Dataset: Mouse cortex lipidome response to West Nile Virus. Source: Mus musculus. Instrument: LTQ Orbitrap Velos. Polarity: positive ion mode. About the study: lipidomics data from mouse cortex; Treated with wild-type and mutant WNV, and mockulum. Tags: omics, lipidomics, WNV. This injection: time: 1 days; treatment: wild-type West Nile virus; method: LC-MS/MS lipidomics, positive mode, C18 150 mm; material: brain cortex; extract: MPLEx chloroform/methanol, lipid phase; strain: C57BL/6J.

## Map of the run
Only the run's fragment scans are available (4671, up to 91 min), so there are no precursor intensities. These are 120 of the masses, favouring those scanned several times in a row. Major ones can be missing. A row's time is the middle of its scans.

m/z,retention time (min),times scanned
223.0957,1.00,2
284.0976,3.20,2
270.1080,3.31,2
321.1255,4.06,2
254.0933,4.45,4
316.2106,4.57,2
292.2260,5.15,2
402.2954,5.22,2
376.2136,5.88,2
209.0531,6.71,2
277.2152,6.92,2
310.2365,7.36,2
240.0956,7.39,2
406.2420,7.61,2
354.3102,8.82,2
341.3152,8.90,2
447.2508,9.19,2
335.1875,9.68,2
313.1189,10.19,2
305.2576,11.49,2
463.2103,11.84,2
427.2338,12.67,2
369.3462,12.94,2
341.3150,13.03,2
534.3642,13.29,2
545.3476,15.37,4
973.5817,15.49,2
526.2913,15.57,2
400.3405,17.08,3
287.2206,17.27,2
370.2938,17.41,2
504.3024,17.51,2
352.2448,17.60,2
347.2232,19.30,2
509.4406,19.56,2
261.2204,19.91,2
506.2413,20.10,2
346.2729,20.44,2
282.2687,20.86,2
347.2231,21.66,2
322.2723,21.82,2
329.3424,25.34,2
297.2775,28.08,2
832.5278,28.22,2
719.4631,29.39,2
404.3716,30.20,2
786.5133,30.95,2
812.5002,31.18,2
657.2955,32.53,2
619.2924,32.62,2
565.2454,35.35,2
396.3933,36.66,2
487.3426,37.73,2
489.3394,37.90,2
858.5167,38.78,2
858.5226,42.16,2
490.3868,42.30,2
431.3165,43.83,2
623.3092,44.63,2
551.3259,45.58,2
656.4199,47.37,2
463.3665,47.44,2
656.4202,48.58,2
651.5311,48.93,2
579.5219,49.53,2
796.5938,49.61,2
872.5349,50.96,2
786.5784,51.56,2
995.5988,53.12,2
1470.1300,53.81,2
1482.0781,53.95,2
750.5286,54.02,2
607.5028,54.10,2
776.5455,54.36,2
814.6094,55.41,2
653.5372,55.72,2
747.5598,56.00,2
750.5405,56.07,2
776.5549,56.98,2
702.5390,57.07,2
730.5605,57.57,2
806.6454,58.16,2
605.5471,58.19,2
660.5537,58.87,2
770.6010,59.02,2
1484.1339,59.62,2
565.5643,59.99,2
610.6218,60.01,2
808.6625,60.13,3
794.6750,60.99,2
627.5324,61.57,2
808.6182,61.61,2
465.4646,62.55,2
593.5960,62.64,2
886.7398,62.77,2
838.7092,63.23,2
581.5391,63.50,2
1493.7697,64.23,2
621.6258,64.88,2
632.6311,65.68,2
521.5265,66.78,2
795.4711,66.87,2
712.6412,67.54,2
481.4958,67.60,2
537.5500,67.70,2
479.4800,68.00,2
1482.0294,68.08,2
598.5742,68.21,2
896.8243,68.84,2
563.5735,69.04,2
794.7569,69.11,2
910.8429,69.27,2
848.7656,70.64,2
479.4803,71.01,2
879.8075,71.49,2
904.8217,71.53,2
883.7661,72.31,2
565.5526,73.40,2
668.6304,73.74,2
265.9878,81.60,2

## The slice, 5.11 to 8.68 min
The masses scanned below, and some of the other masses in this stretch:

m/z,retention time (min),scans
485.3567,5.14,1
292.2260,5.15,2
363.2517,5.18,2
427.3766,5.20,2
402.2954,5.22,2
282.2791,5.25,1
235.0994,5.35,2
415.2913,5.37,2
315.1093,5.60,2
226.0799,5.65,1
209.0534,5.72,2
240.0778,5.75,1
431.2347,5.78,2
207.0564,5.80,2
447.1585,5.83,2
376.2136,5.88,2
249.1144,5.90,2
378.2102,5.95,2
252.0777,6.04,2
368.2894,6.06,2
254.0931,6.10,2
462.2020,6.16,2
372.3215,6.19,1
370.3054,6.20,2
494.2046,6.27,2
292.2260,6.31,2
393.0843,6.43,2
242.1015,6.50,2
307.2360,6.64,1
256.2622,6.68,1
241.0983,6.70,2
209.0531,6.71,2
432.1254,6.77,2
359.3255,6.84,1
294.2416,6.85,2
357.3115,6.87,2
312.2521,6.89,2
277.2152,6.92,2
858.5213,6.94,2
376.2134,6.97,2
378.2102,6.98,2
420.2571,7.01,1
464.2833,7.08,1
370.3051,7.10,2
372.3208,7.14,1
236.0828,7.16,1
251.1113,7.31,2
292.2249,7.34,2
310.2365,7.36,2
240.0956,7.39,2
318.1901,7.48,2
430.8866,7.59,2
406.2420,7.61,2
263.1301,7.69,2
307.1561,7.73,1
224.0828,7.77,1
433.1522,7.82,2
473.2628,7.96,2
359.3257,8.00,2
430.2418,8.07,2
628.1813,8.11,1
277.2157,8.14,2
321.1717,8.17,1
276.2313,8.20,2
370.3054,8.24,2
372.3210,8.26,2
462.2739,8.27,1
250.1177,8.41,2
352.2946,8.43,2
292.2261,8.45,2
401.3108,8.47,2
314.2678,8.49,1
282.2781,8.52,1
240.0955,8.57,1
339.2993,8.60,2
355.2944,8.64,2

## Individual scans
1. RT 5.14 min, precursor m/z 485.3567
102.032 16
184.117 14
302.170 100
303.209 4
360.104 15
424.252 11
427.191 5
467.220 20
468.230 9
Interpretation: Tentatively CC1(C)CC(OC(=O)CCC(=O)OC2CC(C)(C)N(CCO)C(C)(C)C2)CC(C)(C)N1CCO (C26H48N2O6, [M+H]+). This scan alone may not settle the call.
Candidates for C26H48N2O6 [M+H]+, with the chance of each:
  CC1(C)CC(OC(=O)CCC(=O)OC2CC(C)(C)N(CCO)C(C)(C)C2)CC(C)(C)N1CCO: 0.67
  CCON1C(C)(C)CC(OC(=O)CCC(=O)OC2CC(C)(C)N(OCC)C(C)(C)C2)CC1(C)C: 0.04
  none of these: 0.29

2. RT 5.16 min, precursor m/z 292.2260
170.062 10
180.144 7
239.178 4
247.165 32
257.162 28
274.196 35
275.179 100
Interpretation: Ion formula probably C18H30NO2+. Some main peaks are unassigned, so the spectrum may be mixed.

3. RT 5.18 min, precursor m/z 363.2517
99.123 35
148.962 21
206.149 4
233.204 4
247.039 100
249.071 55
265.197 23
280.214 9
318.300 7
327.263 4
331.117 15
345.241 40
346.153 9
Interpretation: Ion formula probably C22H35O4+. Some main peaks are unassigned, so the spectrum may be mixed.

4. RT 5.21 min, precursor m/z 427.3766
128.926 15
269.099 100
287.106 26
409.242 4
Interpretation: Composition C26H51O4+; not identified further. This scan alone may not settle the call. Some main peaks are unassigned, so the spectrum may be mixed.

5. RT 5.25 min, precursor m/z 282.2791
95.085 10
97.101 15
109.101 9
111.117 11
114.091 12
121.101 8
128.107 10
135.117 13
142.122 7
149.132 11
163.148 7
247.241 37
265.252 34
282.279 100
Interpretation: A weak lead: FA 18:1 amide, C18H35NO, [M+H]+.
Assigned peaks:
  m/z 95.085 C7H11+ loss of C11H25NO
  m/z 97.101 C7H13+ loss of C11H23NO
  m/z 109.101 C8H13+ loss of C10H23NO
  m/z 111.117 C8H15+ loss of C10H21NO
  m/z 114.091 C6H12NO+ loss of C12H24
  m/z 121.101 C9H13+
  m/z 128.107 C7H14NO+ loss of C11H22
  m/z 135.117 C10H15+
  m/z 142.122 C8H16NO+ loss of C10H20
  m/z 149.132 C11H17+
  m/z 247.241 C18H31+ loss of H2O + NH3
  m/z 265.252 C18H33O+ loss of NH3
  m/z 282.279 C18H36NO+ (precursor)

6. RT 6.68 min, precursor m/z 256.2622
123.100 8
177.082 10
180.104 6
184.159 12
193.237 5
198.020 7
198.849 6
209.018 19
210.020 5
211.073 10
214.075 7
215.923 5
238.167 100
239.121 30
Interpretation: Ion formula probably C16H34NO+. Some main peaks are unassigned, so the spectrum may be mixed.

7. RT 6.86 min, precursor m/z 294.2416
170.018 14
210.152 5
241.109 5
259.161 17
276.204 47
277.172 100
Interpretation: Composition C18H32NO2+; not identified further. This scan alone may not settle the call. Some main peaks are unassigned, so the spectrum may be mixed.

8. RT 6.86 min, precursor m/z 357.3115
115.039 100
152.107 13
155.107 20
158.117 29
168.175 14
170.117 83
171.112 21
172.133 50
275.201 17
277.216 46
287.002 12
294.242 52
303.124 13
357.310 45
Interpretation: Ion formula probably C20H41N2O3+.
Assigned peaks:
  m/z 115.039 C5H7O3+
  m/z 152.107 C9H14NO+
  m/z 155.107 C9H15O2+
  m/z 158.117 C8H16NO2+ loss of C12H25NO
  m/z 168.175 C11H22N+ loss of C9H19NO3
  m/z 170.117 C9H16NO2+ loss of C11H25NO
  m/z 171.112 C8H15N2O2+ loss of C12H26O
  m/z 172.133 C9H18NO2+ loss of C11H23NO
  m/z 294.242 C18H32NO2+
  m/z 357.310 C20H41N2O3+ (precursor)

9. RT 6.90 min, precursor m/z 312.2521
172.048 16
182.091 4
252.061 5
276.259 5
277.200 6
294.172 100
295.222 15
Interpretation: Composition C18H34NO3+; not identified further. This scan alone may not settle the call. Some main peaks are unassigned, so the spectrum may be mixed.

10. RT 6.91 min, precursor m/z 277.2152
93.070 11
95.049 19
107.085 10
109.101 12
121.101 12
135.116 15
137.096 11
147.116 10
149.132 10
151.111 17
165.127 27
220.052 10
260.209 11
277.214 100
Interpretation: Composition C18H29O2+; not identified further.
Assigned peaks:
  m/z 93.070 C7H9+ loss of C11H20O2
  m/z 95.049 C6H7O+ loss of C12H22O
  m/z 107.085 C8H11+ loss of C10H18O2
  m/z 109.101 C8H13+ loss of C10H16O2
  m/z 121.101 C9H13+ loss of C9H16O2
  m/z 135.116 C10H15+ loss of C8H14O2
  m/z 137.096 C9H13O+ loss of C9H16O
  m/z 147.116 C11H15+ loss of C7H14O2
  m/z 149.132 C11H17+ loss of C7H12O2
  m/z 151.111 C10H15O+ loss of C8H14O
  m/z 165.127 C11H17O+ loss of C7H12O
  m/z 277.214 C18H29O2+ (precursor)

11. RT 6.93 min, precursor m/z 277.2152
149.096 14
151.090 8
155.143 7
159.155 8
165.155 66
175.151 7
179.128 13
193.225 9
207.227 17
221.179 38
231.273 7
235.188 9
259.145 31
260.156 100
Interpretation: Composition C18H29O2+; not identified further. This scan alone may not settle the call. Some main peaks are unassigned, so the spectrum may be mixed.

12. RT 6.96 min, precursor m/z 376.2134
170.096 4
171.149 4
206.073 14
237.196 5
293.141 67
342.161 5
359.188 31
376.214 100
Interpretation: C21H31ClN3O+; most likely C21H30ClN3O as [M+H]+. No structure assigned.
Assigned peaks:
  m/z 170.096 C12H12N+
  m/z 171.149 C9H19N2O+
  m/z 206.073 C12H13ClN+ loss of C9H18N2O
  m/z 237.196 C14H25N2O+ loss of C7H6ClN
  m/z 293.141 C16H22ClN2O+ loss of C5H9N
  m/z 359.188 C21H28ClN2O+ loss of NH3
  m/z 376.214 C21H31ClN3O+ (precursor)

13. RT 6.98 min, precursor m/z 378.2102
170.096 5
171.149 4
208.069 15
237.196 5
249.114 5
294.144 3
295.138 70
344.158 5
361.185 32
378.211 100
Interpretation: Ion formula probably C21H31ClN3O+. The selected precursor is its M+2 isotope peak.

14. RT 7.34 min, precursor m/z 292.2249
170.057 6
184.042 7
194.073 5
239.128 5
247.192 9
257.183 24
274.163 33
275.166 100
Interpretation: Composition C18H30NO2+; not identified further. This scan alone may not settle the call. Some main peaks are unassigned, so the spectrum may be mixed.

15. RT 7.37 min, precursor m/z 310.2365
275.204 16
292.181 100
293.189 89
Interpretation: Ion formula probably C18H32NO3+. This ion alone may not settle the call. Some main peaks are unassigned, so the spectrum may be mixed.

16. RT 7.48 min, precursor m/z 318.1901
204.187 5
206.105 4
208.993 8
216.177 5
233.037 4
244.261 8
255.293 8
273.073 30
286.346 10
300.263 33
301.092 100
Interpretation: Ion formula probably C15H28NO6+. This scan alone may not settle the call. Some main peaks are unassigned, so the spectrum may be mixed.

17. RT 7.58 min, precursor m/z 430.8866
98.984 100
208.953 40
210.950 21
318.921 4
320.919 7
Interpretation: Likely inorganic or metal-containing ion.

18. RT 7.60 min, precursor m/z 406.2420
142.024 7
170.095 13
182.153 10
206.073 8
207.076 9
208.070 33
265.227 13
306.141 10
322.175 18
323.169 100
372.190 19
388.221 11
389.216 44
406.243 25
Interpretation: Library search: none. Formula: undetermined. Neutral losses: NH3 to 389.216. Small ions: 170.095 C12H12N+.

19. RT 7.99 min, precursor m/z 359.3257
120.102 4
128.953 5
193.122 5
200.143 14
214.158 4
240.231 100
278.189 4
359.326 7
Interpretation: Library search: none. Ranked ion formulas (unconfirmed): C20H43N2O3+ 0.34.

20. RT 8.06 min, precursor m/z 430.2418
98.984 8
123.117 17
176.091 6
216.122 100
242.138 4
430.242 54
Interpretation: Tentatively COC(=O)CCC(=O)OCCN1C(C)(C)CC(OC(=O)CCC(=O)OC)CC1(C)C (C21H35NO8, [M+H]+).
Candidates for C21H35NO8 [M+H]+, with the chance of each:
  COC(=O)CCC(=O)OCCN1C(C)(C)CC(OC(=O)CCC(=O)OC)CC1(C)C: 0.69
  CC1(C)CC(OC(=O)CCCC(=O)O)CC(C)(C)N1CCOC(=O)CCCC(=O)O (in silico): 0.03
  none of these: 0.28
Assigned peaks:
  m/z 123.117 C9H15+
  m/z 176.091 C7H14NO4+
  m/z 216.122 C10H18NO4+
  m/z 242.138 C12H20NO4+ loss of C9H16O4
  m/z 430.242 C21H36NO8+ (precursor)

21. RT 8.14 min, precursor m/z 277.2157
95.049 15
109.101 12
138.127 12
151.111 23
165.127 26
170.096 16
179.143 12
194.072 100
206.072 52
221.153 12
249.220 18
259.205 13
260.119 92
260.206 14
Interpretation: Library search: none. Formula: undetermined. Neutral losses: H2O to 259.205, CO to 249.220. Small ions: 165.127 C11H17O+, 109.101 C8H13+, 95.049 C6H7O+.

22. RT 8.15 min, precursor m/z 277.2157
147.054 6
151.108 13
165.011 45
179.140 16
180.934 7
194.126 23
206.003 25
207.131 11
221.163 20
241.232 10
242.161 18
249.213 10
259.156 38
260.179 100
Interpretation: Ion formula probably C18H29O2+. This scan alone may not settle the call. Some main peaks are unassigned, so the spectrum may be mixed.

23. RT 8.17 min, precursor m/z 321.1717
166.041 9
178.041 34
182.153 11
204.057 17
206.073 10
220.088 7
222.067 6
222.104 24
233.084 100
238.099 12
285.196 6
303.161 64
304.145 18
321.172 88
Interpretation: C18H26ClN2O+; most likely C18H25ClN2O as [M+H]+. No structure assigned.
Assigned peaks:
  m/z 166.041 C9H9ClN+ loss of C9H17NO
  m/z 178.041 C10H9ClN+ loss of C8H17NO
  m/z 182.153 C11H20NO+ loss of C7H6ClN
  m/z 204.057 C12H11ClN+ loss of C6H15NO
  m/z 206.073 C12H13ClN+ loss of C6H13NO
  m/z 220.088 C13H15ClN+ loss of C5H11NO
  m/z 222.067 C12H13ClNO+ loss of C6H13N
  m/z 222.104 C13H17ClN+ loss of C5H9NO
  m/z 233.084 C13H14ClN2+ loss of C5H12O
  m/z 238.099 C13H17ClNO+ loss of C5H9N
  m/z 285.196 C18H25N2O+ loss of HCl
  m/z 303.161 C18H24ClN2+ loss of H2O
  m/z 304.145 C18H23ClNO+ loss of NH3
  m/z 321.172 C18H26ClN2O+ (precursor)

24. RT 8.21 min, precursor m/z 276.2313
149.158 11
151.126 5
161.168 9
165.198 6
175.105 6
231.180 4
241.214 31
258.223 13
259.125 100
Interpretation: Composition C18H30NO+; not identified further. This scan alone may not settle the call. Some main peaks are unassigned, so the spectrum may be mixed.

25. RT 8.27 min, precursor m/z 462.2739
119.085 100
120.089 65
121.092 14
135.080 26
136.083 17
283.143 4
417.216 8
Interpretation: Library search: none. Ranked ion formulas (unconfirmed): C28H36N3O3+ 0.13. Small ions: 119.085 C9H11+.

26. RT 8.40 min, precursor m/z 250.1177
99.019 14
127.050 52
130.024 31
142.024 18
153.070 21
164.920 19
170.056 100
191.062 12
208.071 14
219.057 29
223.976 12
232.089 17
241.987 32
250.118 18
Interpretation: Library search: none. Formula: undetermined. Neutral losses: C3H6 to 208.071. Small ions: 170.056 C6H8N3O3+, 127.050 C5H7N2O2+, 99.019 C3H3N2O2+.

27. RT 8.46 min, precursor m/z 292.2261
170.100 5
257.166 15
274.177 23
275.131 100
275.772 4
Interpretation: Ion formula probably C18H30NO2+. This scan alone may not settle the call. Some main peaks are unassigned, so the spectrum may be mixed.

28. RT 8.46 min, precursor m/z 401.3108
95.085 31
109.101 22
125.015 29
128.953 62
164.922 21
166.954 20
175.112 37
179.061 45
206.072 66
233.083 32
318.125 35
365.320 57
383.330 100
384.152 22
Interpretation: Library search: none. Formula: undetermined. Small ions: 109.101 C8H13+, 95.085 C7H11+.

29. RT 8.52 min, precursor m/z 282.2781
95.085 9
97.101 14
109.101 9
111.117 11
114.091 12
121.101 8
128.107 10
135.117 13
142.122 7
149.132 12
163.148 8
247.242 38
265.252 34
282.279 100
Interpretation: A weak lead: FA 18:1 amide, C18H35NO, [M+H]+.
Assigned peaks:
  m/z 95.085 C7H11+ loss of C11H25NO
  m/z 97.101 C7H13+ loss of C11H23NO
  m/z 109.101 C8H13+ loss of C10H23NO
  m/z 111.117 C8H15+ loss of C10H21NO
  m/z 114.091 C6H12NO+ loss of C12H24
  m/z 121.101 C9H13+
  m/z 128.107 C7H14NO+ loss of C11H22
  m/z 135.117 C10H15+
  m/z 142.122 C8H16NO+ loss of C10H20
  m/z 149.132 C11H17+
  m/z 247.242 C18H31+ loss of H2O + NH3
  m/z 265.252 C18H33O+ loss of NH3
  m/z 282.279 C18H36NO+ (precursor)

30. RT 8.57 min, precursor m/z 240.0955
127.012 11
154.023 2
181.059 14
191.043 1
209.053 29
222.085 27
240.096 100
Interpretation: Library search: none. Formula: undetermined. Neutral losses: H2O to 222.085, CH5N to 209.053.

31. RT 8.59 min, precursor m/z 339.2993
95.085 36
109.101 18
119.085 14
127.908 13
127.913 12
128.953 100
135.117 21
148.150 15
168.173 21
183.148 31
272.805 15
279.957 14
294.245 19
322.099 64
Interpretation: Ion formula probably C20H39N2O2+. This scan alone may not settle the call.

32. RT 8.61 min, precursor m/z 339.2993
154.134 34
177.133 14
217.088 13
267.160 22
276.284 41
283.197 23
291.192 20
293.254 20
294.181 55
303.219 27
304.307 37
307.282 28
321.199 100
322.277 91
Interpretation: Ion formula probably C20H39N2O2+. This scan alone may not settle the call.

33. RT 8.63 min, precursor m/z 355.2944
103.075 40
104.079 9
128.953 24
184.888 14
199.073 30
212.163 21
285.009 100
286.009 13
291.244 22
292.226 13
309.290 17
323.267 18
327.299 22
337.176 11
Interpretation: Likely siloxane background ion.

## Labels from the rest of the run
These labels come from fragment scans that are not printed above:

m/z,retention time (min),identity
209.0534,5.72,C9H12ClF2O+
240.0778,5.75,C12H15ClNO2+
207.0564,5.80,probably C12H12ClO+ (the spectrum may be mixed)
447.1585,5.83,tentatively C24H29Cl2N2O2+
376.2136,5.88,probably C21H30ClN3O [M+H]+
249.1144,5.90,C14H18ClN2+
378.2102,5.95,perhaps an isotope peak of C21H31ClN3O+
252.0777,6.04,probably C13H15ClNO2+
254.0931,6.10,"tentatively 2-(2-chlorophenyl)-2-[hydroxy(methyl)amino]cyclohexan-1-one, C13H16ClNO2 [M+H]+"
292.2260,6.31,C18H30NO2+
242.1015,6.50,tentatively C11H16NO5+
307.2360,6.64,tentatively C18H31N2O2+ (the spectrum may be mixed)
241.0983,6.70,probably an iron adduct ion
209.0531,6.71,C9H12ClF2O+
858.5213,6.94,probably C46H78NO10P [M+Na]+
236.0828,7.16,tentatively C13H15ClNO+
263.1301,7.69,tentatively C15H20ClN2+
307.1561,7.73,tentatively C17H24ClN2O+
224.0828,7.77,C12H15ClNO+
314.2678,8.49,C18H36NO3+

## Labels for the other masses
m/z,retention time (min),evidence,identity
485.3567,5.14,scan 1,"tentatively CC1(C)CC(OC(=O)CCC(=O)OC2CC(C)(C)N(CCO)C(C)(C)C2)CC(C)(C)N1CCO, C26H48N2O6 [M+H]+, usually a lab contaminant"
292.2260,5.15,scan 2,tentatively C18H30NO2+ (the spectrum may be mixed)
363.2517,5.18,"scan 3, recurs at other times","tentatively C22H35O4+ (the spectrum may be mixed) (perhaps background, or a peak's tail)"
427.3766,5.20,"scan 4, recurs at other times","probably C26H51O4+ (the spectrum may be mixed) (perhaps background, or a peak's tail)"
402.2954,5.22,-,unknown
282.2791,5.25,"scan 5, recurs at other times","tentatively FA 18:1 amide, C18H35NO [M+H]+, usually a lab contaminant (perhaps background, or a peak's tail)"
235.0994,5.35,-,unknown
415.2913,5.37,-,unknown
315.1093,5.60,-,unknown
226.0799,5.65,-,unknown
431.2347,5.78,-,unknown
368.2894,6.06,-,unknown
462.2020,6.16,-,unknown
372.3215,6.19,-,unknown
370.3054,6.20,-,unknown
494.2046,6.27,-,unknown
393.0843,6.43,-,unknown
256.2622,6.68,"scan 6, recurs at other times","tentatively C16H34NO+ (the spectrum may be mixed) (perhaps background, or a peak's tail)"
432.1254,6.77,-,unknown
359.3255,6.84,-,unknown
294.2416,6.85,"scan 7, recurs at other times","probably C18H32NO2+ (the spectrum may be mixed) (perhaps background, or a peak's tail)"
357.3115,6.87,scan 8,tentatively C20H41N2O3+
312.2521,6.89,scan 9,probably C18H34NO3+ (the spectrum may be mixed)
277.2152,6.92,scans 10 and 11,C18H29O2+
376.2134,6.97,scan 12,probably C21H30ClN3O [M+H]+
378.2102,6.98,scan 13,perhaps an isotope peak of C21H31ClN3O+
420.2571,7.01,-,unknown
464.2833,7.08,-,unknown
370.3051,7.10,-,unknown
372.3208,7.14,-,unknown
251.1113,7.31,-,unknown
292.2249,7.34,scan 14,probably C18H30NO2+ (the spectrum may be mixed)
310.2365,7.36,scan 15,tentatively C18H32NO3+ (the spectrum may be mixed)
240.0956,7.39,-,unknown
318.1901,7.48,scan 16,tentatively C15H28NO6+ (the spectrum may be mixed)
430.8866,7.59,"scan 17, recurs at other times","probably an inorganic or metal-containing ion (perhaps background, or a peak's tail)"
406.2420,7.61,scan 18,unknown
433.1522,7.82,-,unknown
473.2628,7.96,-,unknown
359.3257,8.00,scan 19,unknown
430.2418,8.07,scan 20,"tentatively COC(=O)CCC(=O)OCCN1C(C)(C)CC(OC(=O)CCC(=O)OC)CC1(C)C, C21H35NO8 [M+H]+, usually a lab contaminant"
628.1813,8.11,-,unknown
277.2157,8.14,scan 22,tentatively C18H29O2+ (the spectrum may be mixed)
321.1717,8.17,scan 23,probably C18H25ClN2O [M+H]+
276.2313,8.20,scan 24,probably C18H30NO+ (the spectrum may be mixed)
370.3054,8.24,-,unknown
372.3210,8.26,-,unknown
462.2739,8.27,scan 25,unknown
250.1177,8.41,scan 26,unknown
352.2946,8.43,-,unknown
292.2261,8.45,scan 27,tentatively C18H30NO2+ (the spectrum may be mixed)
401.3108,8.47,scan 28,unknown
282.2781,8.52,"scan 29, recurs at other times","tentatively FA 18:1 amide, C18H35NO [M+H]+, usually a lab contaminant (perhaps background, or a peak's tail)"
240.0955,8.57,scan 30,unknown
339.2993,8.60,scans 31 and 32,tentatively C20H39N2O2+
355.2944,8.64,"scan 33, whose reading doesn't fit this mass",unknown